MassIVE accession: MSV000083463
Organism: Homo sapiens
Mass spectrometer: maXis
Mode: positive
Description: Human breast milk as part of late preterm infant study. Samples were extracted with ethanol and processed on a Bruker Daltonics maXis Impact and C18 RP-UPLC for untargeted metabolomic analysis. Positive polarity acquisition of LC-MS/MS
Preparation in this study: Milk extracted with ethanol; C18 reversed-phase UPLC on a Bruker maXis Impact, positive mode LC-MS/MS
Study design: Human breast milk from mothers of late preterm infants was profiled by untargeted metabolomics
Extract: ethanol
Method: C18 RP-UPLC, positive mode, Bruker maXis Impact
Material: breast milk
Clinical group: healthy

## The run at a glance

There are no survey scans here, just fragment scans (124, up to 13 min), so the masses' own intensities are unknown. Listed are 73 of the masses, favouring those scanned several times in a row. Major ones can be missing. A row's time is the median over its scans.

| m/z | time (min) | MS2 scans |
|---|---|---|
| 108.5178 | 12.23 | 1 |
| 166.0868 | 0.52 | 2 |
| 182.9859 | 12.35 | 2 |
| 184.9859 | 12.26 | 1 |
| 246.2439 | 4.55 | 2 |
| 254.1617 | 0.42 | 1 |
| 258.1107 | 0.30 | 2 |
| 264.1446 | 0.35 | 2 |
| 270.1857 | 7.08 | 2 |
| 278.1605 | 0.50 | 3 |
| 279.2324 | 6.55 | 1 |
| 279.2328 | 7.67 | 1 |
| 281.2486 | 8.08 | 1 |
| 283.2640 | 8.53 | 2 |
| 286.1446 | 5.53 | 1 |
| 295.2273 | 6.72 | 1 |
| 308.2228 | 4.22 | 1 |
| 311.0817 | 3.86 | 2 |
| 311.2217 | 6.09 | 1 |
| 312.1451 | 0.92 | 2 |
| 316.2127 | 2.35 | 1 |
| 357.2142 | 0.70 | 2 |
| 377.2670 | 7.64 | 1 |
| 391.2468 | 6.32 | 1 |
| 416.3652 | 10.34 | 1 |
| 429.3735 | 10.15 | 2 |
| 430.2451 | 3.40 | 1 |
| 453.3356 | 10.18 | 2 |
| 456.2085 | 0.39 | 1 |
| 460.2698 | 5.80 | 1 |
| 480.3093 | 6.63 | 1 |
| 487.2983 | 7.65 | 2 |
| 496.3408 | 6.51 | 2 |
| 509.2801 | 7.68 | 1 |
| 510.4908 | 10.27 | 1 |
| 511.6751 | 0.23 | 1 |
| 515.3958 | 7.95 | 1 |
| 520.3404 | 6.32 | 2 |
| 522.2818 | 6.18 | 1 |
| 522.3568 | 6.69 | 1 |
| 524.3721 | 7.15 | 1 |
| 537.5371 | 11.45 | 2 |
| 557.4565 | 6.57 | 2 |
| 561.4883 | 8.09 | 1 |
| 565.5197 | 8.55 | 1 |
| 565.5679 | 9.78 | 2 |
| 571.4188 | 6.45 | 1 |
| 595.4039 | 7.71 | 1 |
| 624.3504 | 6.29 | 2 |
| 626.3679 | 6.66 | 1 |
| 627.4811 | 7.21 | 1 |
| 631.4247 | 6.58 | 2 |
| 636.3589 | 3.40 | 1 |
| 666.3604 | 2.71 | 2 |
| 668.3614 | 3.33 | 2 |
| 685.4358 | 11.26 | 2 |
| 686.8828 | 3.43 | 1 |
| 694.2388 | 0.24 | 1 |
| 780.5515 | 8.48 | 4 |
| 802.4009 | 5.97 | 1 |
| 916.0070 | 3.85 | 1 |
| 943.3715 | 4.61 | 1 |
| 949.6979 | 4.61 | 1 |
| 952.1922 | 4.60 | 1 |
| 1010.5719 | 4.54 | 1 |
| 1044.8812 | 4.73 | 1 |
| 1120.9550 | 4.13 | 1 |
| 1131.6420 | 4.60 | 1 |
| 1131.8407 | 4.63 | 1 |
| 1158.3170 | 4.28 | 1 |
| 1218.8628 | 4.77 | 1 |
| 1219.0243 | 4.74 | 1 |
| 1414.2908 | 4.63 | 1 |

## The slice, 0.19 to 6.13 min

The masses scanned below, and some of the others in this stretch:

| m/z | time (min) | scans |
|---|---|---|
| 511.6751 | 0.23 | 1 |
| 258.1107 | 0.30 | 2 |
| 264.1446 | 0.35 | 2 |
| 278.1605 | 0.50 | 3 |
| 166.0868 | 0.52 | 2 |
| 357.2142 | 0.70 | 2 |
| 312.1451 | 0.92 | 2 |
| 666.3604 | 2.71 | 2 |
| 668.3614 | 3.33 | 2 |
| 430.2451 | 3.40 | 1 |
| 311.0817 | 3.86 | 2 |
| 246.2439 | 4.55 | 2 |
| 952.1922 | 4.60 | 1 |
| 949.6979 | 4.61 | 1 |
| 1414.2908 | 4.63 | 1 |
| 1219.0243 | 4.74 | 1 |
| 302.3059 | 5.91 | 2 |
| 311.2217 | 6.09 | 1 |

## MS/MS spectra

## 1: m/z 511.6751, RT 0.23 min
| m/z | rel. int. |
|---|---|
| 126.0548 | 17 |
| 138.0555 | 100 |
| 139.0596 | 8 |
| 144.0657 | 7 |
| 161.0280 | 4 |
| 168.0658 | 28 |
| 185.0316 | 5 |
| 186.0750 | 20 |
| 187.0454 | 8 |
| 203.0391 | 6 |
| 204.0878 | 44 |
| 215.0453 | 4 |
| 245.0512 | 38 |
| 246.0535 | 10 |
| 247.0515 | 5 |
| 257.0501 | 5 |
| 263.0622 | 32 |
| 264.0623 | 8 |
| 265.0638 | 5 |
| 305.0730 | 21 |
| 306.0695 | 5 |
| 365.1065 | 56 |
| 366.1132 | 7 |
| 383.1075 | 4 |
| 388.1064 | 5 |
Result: By mass alone: 144.0657 C6H10NO3+, 138.0555 C7H8NO2+.

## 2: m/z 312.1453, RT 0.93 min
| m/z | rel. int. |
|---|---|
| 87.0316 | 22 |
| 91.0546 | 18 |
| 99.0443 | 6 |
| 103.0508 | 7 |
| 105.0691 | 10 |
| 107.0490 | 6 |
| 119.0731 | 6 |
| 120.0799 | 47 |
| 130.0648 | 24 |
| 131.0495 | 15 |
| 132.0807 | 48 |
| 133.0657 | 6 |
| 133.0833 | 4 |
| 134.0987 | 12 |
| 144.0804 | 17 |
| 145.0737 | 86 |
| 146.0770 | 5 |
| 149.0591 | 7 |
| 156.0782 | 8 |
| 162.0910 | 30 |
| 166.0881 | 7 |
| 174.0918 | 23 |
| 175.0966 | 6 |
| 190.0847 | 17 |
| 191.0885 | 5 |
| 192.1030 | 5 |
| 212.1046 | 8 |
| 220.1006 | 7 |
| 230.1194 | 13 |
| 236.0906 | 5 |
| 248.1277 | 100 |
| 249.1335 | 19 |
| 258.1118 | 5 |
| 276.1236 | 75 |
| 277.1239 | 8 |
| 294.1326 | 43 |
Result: C15H22NO6+; most likely C15H21NO6 as [M+H]+. No structure assigned. Confidence 0.97.
Possible structures for C15H21NO6 [M+H]+ (probability):
CC1OC(O)(CNC(Cc2ccccc2)C(=O)O)C(O)C1O (in silico), p=0.13
none of these, p=0.87
Annotated peaks:
276.1236 C15H18NO4+ (2 H2O lost)
230.1194 C14H16NO2+
192.1030 C11H14NO2+
174.0918 C11H12NO+
162.0910 C10H12NO+
144.0804 C10H10N+
133.0657 C9H9O+
132.0807 C9H10N+
131.0495 C9H7O+
130.0648 C9H8N+
107.0490 C7H7O+
99.0443 C5H7O2+
91.0546 C7H7+

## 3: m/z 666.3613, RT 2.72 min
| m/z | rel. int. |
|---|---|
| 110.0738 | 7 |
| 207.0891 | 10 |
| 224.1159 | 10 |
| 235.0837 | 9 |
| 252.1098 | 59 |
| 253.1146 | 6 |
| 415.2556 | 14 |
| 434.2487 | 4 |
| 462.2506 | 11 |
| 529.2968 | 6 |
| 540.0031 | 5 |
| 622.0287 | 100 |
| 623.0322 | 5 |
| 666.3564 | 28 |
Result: Tentative composition C29H48N9O9+.

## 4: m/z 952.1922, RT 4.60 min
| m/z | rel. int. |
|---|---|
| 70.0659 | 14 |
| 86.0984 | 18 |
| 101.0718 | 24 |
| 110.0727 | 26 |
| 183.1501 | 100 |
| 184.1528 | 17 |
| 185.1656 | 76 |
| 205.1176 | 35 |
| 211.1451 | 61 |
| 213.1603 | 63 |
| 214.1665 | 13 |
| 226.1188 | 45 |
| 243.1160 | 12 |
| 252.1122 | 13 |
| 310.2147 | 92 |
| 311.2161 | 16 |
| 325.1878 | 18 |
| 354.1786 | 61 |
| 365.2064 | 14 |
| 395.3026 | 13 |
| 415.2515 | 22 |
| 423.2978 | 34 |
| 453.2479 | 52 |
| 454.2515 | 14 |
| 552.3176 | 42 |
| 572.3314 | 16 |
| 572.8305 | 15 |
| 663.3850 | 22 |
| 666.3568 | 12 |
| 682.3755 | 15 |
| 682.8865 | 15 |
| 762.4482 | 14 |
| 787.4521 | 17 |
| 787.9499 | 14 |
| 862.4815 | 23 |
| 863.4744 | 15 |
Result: By mass alone: 101.0718 C4H9N2O+, 70.0659 C4H8N+.

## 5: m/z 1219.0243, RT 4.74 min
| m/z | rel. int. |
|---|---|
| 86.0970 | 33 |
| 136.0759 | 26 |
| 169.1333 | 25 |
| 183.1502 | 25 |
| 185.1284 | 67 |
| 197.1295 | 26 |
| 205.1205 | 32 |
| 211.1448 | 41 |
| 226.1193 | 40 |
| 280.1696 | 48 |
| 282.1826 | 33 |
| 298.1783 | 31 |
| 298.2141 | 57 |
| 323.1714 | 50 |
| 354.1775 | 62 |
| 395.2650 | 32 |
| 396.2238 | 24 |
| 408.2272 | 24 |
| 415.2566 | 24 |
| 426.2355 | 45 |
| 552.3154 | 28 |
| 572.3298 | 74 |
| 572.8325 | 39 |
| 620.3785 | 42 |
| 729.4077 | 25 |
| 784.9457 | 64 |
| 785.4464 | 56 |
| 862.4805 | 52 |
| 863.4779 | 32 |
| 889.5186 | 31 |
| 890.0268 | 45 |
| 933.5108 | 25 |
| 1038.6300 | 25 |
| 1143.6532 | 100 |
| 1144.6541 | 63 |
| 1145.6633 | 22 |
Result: By mass alone: 86.0970 C5H12N+. Possible markers: 86.0970 (leucine or isoleucine immonium).

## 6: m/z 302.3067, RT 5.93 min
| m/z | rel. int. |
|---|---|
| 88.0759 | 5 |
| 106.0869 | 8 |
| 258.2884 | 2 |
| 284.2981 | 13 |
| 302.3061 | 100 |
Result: Composition C18H40NO2+; not identified further.

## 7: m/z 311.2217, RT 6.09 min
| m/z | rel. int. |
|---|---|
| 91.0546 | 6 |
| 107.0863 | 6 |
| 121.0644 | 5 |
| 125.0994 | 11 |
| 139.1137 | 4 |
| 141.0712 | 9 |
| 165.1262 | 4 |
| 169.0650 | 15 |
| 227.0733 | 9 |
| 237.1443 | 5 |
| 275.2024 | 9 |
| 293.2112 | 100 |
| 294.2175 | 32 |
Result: C18H31O4+; most likely C18H30O4 as [M+H]+. No structure assigned. Confidence 0.79.
Annotated peaks:
293.2112 C18H29O3+ (H2O lost)
275.2024 C18H27O2+ (2 H2O lost)
141.0712 C11H9+
121.0644 C8H9O+
107.0863 C8H11+
91.0546 C7H7+

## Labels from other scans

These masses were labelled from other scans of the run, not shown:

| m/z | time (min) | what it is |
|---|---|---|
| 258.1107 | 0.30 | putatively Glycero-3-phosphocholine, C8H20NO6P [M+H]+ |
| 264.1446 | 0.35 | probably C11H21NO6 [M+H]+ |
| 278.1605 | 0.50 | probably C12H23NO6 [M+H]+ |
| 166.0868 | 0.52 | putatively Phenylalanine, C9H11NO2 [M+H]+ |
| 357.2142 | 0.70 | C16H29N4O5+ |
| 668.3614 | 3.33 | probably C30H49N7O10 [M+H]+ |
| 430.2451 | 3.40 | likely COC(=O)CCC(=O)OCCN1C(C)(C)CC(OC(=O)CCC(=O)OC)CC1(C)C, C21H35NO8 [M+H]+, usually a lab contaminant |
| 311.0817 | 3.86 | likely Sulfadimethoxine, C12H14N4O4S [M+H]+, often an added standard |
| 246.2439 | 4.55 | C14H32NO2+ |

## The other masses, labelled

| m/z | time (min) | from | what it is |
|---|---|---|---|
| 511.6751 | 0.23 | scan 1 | unknown |
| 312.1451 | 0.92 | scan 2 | probably C15H21NO6 [M+H]+ |
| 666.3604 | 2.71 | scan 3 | tentatively C29H48N9O9+ |
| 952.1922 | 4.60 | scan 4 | unknown |
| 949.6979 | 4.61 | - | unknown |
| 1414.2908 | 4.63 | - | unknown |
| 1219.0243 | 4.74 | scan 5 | unknown |
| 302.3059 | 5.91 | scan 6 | probably C18H40NO2+ |
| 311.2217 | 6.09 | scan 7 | probably C18H30O4 [M+H]+ |